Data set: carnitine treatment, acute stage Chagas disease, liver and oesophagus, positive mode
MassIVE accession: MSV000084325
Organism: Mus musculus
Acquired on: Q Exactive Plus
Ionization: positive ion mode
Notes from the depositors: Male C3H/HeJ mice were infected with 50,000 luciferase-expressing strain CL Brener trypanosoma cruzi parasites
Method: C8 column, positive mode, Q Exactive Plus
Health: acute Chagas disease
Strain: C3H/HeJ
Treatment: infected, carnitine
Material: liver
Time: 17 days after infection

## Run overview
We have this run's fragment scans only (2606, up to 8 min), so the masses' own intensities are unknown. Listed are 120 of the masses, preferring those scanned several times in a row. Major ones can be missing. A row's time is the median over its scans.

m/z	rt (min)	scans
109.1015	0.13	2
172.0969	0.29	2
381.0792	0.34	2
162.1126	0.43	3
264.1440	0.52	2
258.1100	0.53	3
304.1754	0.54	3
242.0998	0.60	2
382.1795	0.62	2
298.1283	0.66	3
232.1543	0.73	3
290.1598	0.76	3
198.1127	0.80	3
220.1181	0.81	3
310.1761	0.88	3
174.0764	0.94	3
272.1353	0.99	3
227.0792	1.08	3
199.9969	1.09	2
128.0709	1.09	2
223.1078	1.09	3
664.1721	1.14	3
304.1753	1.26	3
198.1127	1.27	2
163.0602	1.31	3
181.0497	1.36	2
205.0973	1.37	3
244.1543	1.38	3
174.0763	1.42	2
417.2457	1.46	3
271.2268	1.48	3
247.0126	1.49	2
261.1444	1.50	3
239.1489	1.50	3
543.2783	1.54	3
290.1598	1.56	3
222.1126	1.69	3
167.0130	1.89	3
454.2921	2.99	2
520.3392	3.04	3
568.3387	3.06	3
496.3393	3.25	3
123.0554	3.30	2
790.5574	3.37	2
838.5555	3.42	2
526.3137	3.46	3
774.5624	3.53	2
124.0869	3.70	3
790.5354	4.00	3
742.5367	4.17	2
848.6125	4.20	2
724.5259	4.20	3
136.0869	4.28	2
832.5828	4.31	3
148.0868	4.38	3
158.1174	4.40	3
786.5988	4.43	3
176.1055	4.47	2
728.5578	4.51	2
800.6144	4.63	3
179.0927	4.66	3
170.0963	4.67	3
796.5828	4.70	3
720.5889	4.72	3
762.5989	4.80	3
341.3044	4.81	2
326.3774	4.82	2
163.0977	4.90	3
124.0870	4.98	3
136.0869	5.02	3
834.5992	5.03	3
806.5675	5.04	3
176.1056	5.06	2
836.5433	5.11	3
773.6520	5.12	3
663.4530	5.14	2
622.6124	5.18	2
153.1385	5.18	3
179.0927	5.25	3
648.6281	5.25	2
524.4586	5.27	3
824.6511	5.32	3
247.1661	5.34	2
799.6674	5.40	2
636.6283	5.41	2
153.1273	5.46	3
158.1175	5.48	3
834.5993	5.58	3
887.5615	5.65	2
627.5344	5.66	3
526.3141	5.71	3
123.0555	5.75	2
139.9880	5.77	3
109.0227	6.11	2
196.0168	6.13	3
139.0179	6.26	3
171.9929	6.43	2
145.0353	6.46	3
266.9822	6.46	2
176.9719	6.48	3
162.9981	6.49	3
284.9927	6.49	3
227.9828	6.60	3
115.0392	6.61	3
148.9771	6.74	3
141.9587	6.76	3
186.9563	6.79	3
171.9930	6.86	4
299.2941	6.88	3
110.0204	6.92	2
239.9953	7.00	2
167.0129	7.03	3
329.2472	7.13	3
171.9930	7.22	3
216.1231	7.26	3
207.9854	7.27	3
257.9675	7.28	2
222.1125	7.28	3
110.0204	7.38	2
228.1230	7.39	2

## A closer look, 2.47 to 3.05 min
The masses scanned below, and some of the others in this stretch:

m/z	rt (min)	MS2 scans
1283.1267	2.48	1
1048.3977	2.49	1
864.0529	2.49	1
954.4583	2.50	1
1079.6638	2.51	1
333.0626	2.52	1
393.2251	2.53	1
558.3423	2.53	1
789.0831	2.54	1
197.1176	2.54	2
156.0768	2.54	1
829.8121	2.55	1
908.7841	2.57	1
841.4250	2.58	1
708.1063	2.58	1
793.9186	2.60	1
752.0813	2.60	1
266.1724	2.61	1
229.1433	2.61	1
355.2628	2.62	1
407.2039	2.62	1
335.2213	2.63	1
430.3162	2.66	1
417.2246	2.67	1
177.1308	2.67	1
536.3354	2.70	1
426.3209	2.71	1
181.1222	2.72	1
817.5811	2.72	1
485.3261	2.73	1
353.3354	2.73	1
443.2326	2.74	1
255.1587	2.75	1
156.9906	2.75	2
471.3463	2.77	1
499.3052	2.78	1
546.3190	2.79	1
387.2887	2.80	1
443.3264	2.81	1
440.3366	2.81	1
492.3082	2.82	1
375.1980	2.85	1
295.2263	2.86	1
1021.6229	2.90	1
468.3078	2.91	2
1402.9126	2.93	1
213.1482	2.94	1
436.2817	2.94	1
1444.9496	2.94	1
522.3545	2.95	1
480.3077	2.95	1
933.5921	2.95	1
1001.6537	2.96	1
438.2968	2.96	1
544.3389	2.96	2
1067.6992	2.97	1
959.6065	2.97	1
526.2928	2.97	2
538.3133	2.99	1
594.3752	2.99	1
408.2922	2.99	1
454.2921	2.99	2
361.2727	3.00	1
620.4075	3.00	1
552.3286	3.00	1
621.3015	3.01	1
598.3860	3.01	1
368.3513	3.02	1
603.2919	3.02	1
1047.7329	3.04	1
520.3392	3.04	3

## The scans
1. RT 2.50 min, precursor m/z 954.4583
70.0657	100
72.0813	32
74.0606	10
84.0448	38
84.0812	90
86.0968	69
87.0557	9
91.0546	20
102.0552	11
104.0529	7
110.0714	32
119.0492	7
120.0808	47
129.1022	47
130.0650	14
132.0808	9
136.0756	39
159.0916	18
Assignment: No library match. Formula: undetermined. By mass alone: 159.0916 C10H11N2+, 132.0808 C9H10N+, 130.0650 C9H8N+, 120.0808 C8H10N+, 110.0714 C5H8N3+, 102.0552 C4H8NO2+, 91.0546 C7H7+, 87.0557 C3H7N2O+, 86.0968 C5H12N+, 84.0812 C5H10N+, 84.0448 C4H6NO+, 74.0606 C3H8NO+, 72.0813 C4H10N+, 70.0657 C4H8N+. Possible markers: 159.0916 (tryptophan immonium), 120.0808 (phenylalanine immonium), 110.0714 (histidine immonium).

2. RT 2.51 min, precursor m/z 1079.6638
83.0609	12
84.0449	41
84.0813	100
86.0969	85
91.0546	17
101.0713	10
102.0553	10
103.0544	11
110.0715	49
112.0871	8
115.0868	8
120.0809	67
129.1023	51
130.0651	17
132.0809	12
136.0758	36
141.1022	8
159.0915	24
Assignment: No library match. Formula: undetermined. By mass alone: 159.0915 C10H11N2+, 132.0809 C9H10N+, 130.0651 C9H8N+, 120.0809 C8H10N+, 115.0868 C5H11N2O+, 112.0871 C5H10N3+, 110.0715 C5H8N3+, 103.0544 C8H7+, 102.0553 C4H8NO2+, 101.0713 C4H9N2O+, 91.0546 C7H7+, 86.0969 C5H12N+, 84.0813 C5H10N+, 84.0449 C4H6NO+, 83.0609 C4H7N2+. Possible markers: 159.0915 (tryptophan immonium), 130.0651 (indole methylene), 120.0809 (phenylalanine immonium).

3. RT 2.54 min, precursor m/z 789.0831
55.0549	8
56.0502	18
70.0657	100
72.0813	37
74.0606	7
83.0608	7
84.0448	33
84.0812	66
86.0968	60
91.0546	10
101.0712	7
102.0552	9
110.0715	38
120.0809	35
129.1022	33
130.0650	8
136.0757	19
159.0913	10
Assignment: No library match. Formula: undetermined. By mass alone: 159.0913 C10H11N2+, 130.0650 C9H8N+, 120.0809 C8H10N+, 110.0715 C5H8N3+, 102.0552 C4H8NO2+, 101.0712 C4H9N2O+, 91.0546 C7H7+, 86.0968 C5H12N+, 84.0812 C5H10N+, 84.0448 C4H6NO+, 83.0608 C4H7N2+, 74.0606 C3H8NO+, 72.0813 C4H10N+, 70.0657 C4H8N+, 56.0502 C3H6N+, 55.0549 C4H7+. Possible markers: 120.0809 (phenylalanine immonium), 110.0715 (histidine immonium), 86.0968 (leucine or isoleucine immonium).

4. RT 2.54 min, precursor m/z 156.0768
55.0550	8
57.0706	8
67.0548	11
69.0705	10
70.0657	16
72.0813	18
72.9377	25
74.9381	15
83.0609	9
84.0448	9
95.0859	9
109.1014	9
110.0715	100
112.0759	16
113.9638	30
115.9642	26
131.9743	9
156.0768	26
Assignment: [M+H]+ of C6H9N3O2; probably histidine, NC(Cc1c[nH]cn1)C(=O)O or a near isomer. Estimated probability 0.86.
Annotated peaks: 156.0768: precursor | 110.0715: C5H8N3+ | 84.0448: C4H6NO+ | 83.0609: C4H7N2+ | 72.0813: C4H10N+ | 70.0657: C4H8N+ | 69.0705: C5H9+ | 67.0548: C5H7+ | 57.0706: C4H9+ | 55.0550: C4H7+
Possible structures for C6H9N3O2 [M+H]+ (probability): 0.41 histidine, NC(Cc1c[nH]cn1)C(=O)O | 0.59 none of these

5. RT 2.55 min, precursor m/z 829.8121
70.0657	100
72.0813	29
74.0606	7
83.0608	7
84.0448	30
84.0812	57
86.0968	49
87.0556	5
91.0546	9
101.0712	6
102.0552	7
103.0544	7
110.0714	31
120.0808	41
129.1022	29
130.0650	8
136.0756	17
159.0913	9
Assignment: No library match. Formula: undetermined. By mass alone: 159.0913 C10H11N2+, 130.0650 C9H8N+, 120.0808 C8H10N+, 110.0714 C5H8N3+, 103.0544 C8H7+, 102.0552 C4H8NO2+, 101.0712 C4H9N2O+, 91.0546 C7H7+, 86.0968 C5H12N+, 84.0812 C5H10N+, 84.0448 C4H6NO+, 83.0608 C4H7N2+, 74.0606 C3H8NO+, 72.0813 C4H10N+, 70.0657 C4H8N+. Possible markers: 120.0808 (phenylalanine immonium), 110.0714 (histidine immonium), 86.0968 (leucine or isoleucine immonium).

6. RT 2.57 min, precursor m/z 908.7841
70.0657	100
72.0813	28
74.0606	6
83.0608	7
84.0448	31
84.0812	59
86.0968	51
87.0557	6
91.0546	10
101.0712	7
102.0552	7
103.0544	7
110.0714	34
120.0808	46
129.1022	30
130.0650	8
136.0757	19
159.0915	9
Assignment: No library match. Formula: undetermined. By mass alone: 159.0915 C10H11N2+, 130.0650 C9H8N+, 120.0808 C8H10N+, 110.0714 C5H8N3+, 103.0544 C8H7+, 102.0552 C4H8NO2+, 101.0712 C4H9N2O+, 91.0546 C7H7+, 87.0557 C3H7N2O+, 86.0968 C5H12N+, 84.0812 C5H10N+, 84.0448 C4H6NO+, 83.0608 C4H7N2+, 74.0606 C3H8NO+, 72.0813 C4H10N+, 70.0657 C4H8N+. Possible markers: 120.0808 (phenylalanine immonium), 110.0714 (histidine immonium), 86.0968 (leucine or isoleucine immonium).

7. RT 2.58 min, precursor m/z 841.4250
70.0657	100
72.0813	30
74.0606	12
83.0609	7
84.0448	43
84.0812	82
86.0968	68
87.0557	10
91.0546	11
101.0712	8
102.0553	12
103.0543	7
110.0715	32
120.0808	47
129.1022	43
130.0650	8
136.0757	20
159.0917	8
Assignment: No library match. Formula: undetermined. By mass alone: 159.0917 C10H11N2+, 130.0650 C9H8N+, 120.0808 C8H10N+, 110.0715 C5H8N3+, 103.0543 C8H7+, 102.0553 C4H8NO2+, 101.0712 C4H9N2O+, 91.0546 C7H7+, 87.0557 C3H7N2O+, 86.0968 C5H12N+, 84.0812 C5H10N+, 84.0448 C4H6NO+, 83.0609 C4H7N2+, 74.0606 C3H8NO+, 72.0813 C4H10N+, 70.0657 C4H8N+. Possible markers: 120.0808 (phenylalanine immonium), 110.0715 (histidine immonium), 86.0968 (leucine or isoleucine immonium).

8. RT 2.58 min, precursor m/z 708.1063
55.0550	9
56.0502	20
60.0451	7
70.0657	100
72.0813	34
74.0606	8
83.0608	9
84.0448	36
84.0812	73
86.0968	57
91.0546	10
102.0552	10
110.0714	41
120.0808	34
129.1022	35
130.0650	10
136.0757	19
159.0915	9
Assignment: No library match. Formula: undetermined. By mass alone: 159.0915 C10H11N2+, 130.0650 C9H8N+, 120.0808 C8H10N+, 110.0714 C5H8N3+, 102.0552 C4H8NO2+, 91.0546 C7H7+, 86.0968 C5H12N+, 84.0812 C5H10N+, 84.0448 C4H6NO+, 83.0608 C4H7N2+, 74.0606 C3H8NO+, 72.0813 C4H10N+, 70.0657 C4H8N+, 60.0451 C2H6NO+, 56.0502 C3H6N+, 55.0550 C4H7+. Possible markers: 120.0808 (phenylalanine immonium), 110.0714 (histidine immonium), 84.0812 (lysine or pipecolate immonium).

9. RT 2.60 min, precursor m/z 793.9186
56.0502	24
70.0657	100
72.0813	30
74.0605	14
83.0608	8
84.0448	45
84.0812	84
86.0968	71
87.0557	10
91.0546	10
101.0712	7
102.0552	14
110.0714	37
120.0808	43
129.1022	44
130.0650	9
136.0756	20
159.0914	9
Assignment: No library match. Formula: undetermined. By mass alone: 159.0914 C10H11N2+, 130.0650 C9H8N+, 120.0808 C8H10N+, 110.0714 C5H8N3+, 102.0552 C4H8NO2+, 101.0712 C4H9N2O+, 91.0546 C7H7+, 87.0557 C3H7N2O+, 86.0968 C5H12N+, 84.0812 C5H10N+, 84.0448 C4H6NO+, 83.0608 C4H7N2+, 74.0605 C3H8NO+, 72.0813 C4H10N+, 70.0657 C4H8N+, 56.0502 C3H6N+. Possible markers: 120.0808 (phenylalanine immonium), 110.0714 (histidine immonium), 86.0968 (leucine or isoleucine immonium).

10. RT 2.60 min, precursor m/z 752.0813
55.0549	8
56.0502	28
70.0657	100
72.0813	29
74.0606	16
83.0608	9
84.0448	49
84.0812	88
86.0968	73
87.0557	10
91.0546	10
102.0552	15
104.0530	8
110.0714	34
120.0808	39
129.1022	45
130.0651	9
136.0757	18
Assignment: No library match. Formula: undetermined. By mass alone: 130.0651 C9H8N+, 120.0808 C8H10N+, 110.0714 C5H8N3+, 102.0552 C4H8NO2+, 91.0546 C7H7+, 87.0557 C3H7N2O+, 86.0968 C5H12N+, 84.0812 C5H10N+, 84.0448 C4H6NO+, 83.0608 C4H7N2+, 74.0606 C3H8NO+, 72.0813 C4H10N+, 70.0657 C4H8N+, 56.0502 C3H6N+, 55.0549 C4H7+. Possible markers: 120.0808 (phenylalanine immonium), 110.0714 (histidine immonium), 86.0968 (leucine or isoleucine immonium).

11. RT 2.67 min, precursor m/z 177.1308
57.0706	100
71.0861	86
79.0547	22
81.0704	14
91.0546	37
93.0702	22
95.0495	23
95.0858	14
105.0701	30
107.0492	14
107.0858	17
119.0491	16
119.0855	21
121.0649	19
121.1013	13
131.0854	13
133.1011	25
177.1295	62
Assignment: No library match. Tentative formulas, best first: C9H21OS+ 0.40. By mass alone: 71.0861 C5H11+, 57.0706 C4H9+.

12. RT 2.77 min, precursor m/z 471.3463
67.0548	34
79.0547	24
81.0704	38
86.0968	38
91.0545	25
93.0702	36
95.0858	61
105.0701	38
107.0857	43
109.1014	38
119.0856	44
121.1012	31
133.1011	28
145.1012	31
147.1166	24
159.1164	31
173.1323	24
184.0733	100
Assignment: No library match. Formula: undetermined. By mass alone: 173.1323 C13H17+, 159.1164 C12H15+, 147.1166 C11H15+, 145.1012 C11H13+, 133.1011 C10H13+, 121.1012 C9H13+, 119.0856 C9H11+, 109.1014 C8H13+, 107.0857 C8H11+, 105.0701 C8H9+, 95.0858 C7H11+, 93.0702 C7H9+, 91.0545 C7H7+, 86.0968 C5H12N+, 81.0704 C6H9+, 79.0547 C6H7+, 67.0548 C5H7+. Possible markers: 91.0545 (benzyl or tropylium).

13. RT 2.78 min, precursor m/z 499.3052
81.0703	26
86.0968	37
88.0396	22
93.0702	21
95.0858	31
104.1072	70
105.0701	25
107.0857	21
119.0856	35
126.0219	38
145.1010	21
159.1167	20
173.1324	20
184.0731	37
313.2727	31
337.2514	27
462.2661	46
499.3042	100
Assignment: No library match. Formula: undetermined. By mass alone: 173.1324 C13H17+, 159.1167 C12H15+, 145.1010 C11H13+, 119.0856 C9H11+, 107.0857 C8H11+, 105.0701 C8H9+, 104.1072 C5H14NO+, 95.0858 C7H11+, 93.0702 C7H9+, 88.0396 C3H6NO2+, 86.0968 C5H12N+, 81.0703 C6H9+. Possible markers: 104.1072 (choline).

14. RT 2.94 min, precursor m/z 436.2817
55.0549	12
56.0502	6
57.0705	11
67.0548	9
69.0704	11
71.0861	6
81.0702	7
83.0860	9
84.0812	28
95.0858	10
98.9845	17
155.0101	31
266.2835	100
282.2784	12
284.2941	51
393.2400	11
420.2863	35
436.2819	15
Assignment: A weak lead: LPE O-16:2, C21H42NO6P, [M+H]+. Estimated probability 0.63.
Annotated peaks: 436.2819: precursor | 393.2400: C19H38O6P+ | 284.2941: C18H38NO+ | 282.2784: C18H36NO+ | 266.2835: C18H36N+ | 155.0101: C3H8O5P+ | 98.9845: H4O4P+ | 95.0858: C7H11+ | 84.0812: C5H10N+ | 83.0860: C6H11+ | 81.0702: C6H9+ | 71.0861: C5H11+ | 69.0704: C5H9+ | 67.0548: C5H7+ | 57.0705: C4H9+ | 56.0502: C3H6N+ | 55.0549: C4H7+

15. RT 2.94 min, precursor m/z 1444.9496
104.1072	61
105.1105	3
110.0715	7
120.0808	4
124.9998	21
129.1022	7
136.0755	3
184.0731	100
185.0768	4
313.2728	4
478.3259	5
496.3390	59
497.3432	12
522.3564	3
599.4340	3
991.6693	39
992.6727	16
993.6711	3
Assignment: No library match. Formula: undetermined. By mass alone: 110.0715 C5H8N3+, 104.1072 C5H14NO+. Possible markers: 104.1072 (choline).

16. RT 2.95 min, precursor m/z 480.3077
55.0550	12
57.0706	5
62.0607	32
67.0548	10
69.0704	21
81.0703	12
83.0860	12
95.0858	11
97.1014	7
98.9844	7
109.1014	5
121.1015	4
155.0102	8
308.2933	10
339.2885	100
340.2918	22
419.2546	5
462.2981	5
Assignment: lysophosphatidylethanolamine; LPE 18:1; C23H46NO7P; [M+H]+.
Annotated peaks: 462.2981: C23H45NO6P+ | 419.2546: C21H40O6P+ | 339.2885: C21H39O3+ | 155.0102: C3H8O5P+ | 121.1015: C9H13+ | 109.1014: C8H13+ | 98.9844: H4O4P+ | 97.1014: C7H13+ | 95.0858: C7H11+ | 83.0860: C6H11+ | 81.0703: C6H9+ | 69.0704: C5H9+ | 67.0548: C5H7+ | 62.0607: C2H8NO+ | 57.0706: C4H9+ | 55.0550: C4H7+

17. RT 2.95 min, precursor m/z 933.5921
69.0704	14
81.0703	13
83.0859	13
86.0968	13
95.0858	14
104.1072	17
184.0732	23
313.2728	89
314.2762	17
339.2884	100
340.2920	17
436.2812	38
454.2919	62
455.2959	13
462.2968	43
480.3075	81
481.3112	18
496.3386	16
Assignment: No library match. Formula: undetermined. By mass alone: 104.1072 C5H14NO+, 95.0858 C7H11+, 86.0968 C5H12N+, 83.0859 C6H11+, 81.0703 C6H9+, 69.0704 C5H9+. Possible markers: 104.1072 (choline).

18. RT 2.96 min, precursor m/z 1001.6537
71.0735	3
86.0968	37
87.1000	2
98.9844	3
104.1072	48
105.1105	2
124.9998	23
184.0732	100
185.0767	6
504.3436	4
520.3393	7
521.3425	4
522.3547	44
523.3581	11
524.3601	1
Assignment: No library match. Formula: undetermined. By mass alone: 104.1072 C5H14NO+, 86.0968 C5H12N+. Possible markers: 104.1072 (choline).

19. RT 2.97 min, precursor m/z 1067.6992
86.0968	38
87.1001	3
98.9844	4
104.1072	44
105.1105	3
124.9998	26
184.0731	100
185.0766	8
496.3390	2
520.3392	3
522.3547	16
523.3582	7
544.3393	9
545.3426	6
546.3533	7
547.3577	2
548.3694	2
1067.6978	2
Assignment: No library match. Formula: undetermined. By mass alone: 104.1072 C5H14NO+, 86.0968 C5H12N+. Possible markers: 104.1072 (choline).

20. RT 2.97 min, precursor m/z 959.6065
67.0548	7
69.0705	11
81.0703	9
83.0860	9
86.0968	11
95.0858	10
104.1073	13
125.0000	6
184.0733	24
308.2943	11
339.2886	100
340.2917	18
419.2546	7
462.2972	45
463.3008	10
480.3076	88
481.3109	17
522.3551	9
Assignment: Appears at about the same time as scan 16, and together they fit one molecule, C23H46NO7P, as [M+H]+ there and [2M+H]+ here. The ion is then C46H93N2O14P2+.
Annotated peaks: 462.2972: C23H45NO6P+ | 339.2886: C21H39O3+ | 308.2943: C20H38NO+ | 184.0733: C5H15NO4P+ | 125.0000: C2H6O4P+ | 104.1073: C5H14NO+ | 95.0858: C7H11+ | 86.0968: C5H12N+ | 83.0860: C6H11+ | 81.0703: C6H9+ | 69.0705: C5H9+ | 67.0548: C5H7+

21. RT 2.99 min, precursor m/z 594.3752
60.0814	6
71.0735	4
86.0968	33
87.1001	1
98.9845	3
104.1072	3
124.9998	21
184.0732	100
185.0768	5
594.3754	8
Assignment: Probably PC 21:1;O, C29H57NO9P, as [M]+. Estimated probability 0.85.
Annotated peaks: 594.3754: precursor | 184.0732: C5H15NO4P+ | 124.9998: C2H6O4P+ | 86.0968: C5H12N+ | 60.0814: C3H10N+

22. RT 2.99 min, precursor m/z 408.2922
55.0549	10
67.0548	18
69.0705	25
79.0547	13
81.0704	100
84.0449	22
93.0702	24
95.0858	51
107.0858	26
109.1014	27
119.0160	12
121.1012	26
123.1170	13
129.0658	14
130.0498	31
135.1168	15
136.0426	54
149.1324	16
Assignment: C24H42NO2S+; most likely C24H41NO2S as [M+H]+. No structure assigned. Estimated probability 0.91. Class: Prenol lipids. A better scan would help confirm this.
Annotated peaks: 149.1324: C11H17+ | 136.0426: C4H10NO2S+ | 135.1168: C10H15+ | 123.1170: C9H15+ | 121.1012: C9H13+ | 119.0160: C4H7O2S+ | 109.1014: C8H13+ | 107.0858: C8H11+ | 95.0858: C7H11+ | 93.0702: C7H9+ | 84.0449: C4H6NO+ | 81.0704: C6H9+ | 79.0547: C6H7+ | 69.0705: C5H9+ | 67.0548: C5H7+ | 55.0549: C4H7+
Possible structures for C24H41NO2S [M+H]+ (probability): 0.34 COC(=O)C(N)CSCC=C(C)CCC=C(C)CCC=C(C)CCC=C(C)C | 0.04 COC(=O)C(CS)NCC=C(C)CCC=C(C)CCC=C(C)CCC=C(C)C | 0.03 COC(=O)C(N)CSC(C=C(C)CCC=C(C)C)CC=C(C)CCC=C(C)C | 0.59 none of these

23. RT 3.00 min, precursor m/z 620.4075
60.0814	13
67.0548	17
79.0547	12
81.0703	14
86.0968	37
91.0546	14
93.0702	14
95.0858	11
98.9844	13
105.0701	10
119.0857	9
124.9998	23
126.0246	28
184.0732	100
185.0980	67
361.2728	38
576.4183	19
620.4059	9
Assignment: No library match. Formula: undetermined. Neutral losses: CO2 to 576.4183. By mass alone: 119.0857 C9H11+, 105.0701 C8H9+, 95.0858 C7H11+, 93.0702 C7H9+, 91.0546 C7H7+, 86.0968 C5H12N+, 81.0703 C6H9+, 79.0547 C6H7+, 67.0548 C5H7+, 60.0814 C3H10N+.

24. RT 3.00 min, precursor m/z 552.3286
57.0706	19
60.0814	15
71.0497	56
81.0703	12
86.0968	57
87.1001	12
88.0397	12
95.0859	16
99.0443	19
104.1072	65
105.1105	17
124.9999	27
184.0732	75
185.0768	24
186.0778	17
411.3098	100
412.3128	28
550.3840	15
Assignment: Best ion formula, uncertain: C26H51NO9P+. Estimated probability 0.80.
Annotated peaks: 411.3098: C24H43O5+ | 184.0732: C5H15NO4P+ | 124.9999: C2H6O4P+ | 104.1072: C5H14NO+ | 99.0443: C5H7O2+ | 95.0859: C7H11+ | 88.0397: C3H6NO2+ | 86.0968: C5H12N+ | 81.0703: C6H9+ | 71.0497: C4H7O+ | 60.0814: C3H10N+ | 57.0706: C4H9+

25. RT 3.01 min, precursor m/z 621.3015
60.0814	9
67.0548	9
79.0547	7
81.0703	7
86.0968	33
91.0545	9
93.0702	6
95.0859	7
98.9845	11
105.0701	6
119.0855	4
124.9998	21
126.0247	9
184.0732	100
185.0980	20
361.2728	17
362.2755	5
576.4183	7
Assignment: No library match. Formula: undetermined. By mass alone: 105.0701 C8H9+, 95.0859 C7H11+, 93.0702 C7H9+, 91.0545 C7H7+, 86.0968 C5H12N+, 81.0703 C6H9+, 79.0547 C6H7+, 67.0548 C5H7+, 60.0814 C3H10N+.

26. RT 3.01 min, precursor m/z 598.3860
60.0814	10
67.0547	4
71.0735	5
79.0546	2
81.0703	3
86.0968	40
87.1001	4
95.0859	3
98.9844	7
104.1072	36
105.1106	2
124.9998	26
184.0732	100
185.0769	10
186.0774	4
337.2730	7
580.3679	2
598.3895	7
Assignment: [M+H]+ of LPC 24:5, C32H56NO7P (rule-based lipid annotation).
Annotated peaks: 598.3895: precursor | 337.2730: C21H37O3+ | 184.0732: C5H15NO4P+ | 124.9998: C2H6O4P+ | 104.1072: C5H14NO+ | 98.9844: H4O4P+ | 86.0968: C5H12N+ | 60.0814: C3H10N+

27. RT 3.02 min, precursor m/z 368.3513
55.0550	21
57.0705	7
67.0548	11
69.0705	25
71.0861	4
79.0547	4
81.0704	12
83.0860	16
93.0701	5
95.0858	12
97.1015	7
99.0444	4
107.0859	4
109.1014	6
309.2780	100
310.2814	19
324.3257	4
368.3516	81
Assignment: A weak lead: FA 18:1 ester of choline, C23H46NO2, [M]+. Estimated probability 0.63.
Annotated peaks: 368.3516: precursor | 309.2780: C20H37O2+ | 109.1014: C8H13+ | 97.1015: C7H13+ | 95.0858: C7H11+ | 93.0701: C7H9+ | 83.0860: C6H11+ | 81.0704: C6H9+ | 79.0547: C6H7+ | 69.0705: C5H9+ | 67.0548: C5H7+ | 57.0705: C4H9+ | 55.0550: C4H7+

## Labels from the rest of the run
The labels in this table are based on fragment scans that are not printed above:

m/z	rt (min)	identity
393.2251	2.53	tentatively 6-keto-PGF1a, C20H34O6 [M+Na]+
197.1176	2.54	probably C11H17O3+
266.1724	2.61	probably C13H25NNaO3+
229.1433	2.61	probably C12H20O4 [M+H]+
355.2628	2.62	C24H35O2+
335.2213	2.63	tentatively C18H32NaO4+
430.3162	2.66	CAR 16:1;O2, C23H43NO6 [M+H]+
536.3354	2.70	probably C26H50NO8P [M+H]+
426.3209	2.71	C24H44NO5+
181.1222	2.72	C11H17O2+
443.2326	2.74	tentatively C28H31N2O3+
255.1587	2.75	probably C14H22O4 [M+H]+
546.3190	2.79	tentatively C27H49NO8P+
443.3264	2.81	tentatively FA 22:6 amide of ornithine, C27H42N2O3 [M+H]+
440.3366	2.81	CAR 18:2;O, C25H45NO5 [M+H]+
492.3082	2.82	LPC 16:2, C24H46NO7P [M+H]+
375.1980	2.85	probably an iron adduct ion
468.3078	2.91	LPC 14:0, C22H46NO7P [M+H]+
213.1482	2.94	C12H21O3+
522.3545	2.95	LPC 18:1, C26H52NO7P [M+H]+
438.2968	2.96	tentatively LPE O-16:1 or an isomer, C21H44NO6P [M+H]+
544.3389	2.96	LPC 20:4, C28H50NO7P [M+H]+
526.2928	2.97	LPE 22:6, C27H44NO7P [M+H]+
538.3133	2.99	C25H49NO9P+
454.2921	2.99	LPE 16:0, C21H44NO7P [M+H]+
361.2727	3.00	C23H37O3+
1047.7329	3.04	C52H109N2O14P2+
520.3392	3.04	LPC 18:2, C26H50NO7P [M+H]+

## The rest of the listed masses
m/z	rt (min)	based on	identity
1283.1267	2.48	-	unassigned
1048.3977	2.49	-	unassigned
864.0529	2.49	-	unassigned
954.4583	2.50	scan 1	unassigned
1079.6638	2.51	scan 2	unassigned
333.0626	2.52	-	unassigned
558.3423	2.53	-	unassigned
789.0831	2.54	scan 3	unassigned
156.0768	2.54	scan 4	likely histidine or an isomer, C6H9N3O2 [M+H]+
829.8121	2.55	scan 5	unassigned
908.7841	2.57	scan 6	unassigned
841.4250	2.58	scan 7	unassigned
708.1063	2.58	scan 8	unassigned
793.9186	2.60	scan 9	unassigned
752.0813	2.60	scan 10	unassigned
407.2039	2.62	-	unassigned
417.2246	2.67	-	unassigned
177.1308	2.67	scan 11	unassigned
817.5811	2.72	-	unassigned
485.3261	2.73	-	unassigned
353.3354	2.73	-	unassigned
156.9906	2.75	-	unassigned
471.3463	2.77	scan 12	unassigned
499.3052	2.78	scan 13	unassigned
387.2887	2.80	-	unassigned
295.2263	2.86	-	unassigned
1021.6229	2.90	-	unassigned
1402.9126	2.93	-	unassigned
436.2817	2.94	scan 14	tentatively LPE O-16:2, C21H42NO6P [M+H]+
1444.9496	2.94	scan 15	unassigned
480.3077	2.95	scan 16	LPE 18:1, C23H46NO7P [M+H]+
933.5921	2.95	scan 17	unassigned
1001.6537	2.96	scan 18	unassigned
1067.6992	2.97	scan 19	unassigned
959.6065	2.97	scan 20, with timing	probably [2M+H]+ of the molecule that gives 480.3077 (LPE 18:1)
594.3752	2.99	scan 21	likely PC 21:1;O, C29H57NO9P [M]+
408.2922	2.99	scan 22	probably C24H41NO2S [M+H]+
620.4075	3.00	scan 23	unassigned
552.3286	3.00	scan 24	tentatively C26H51NO9P+
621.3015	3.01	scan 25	unassigned
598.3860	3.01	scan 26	LPC 24:5, C32H56NO7P [M+H]+
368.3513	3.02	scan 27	tentatively FA 18:1 ester of choline, C23H46NO2 [M]+
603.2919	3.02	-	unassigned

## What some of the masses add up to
- At 2.95 min, 2 masses probably come from one molecule, LPE 18:1 (C23H46NO7P): 480.3077 [M+H]+ and 959.6065 [2M+H]+.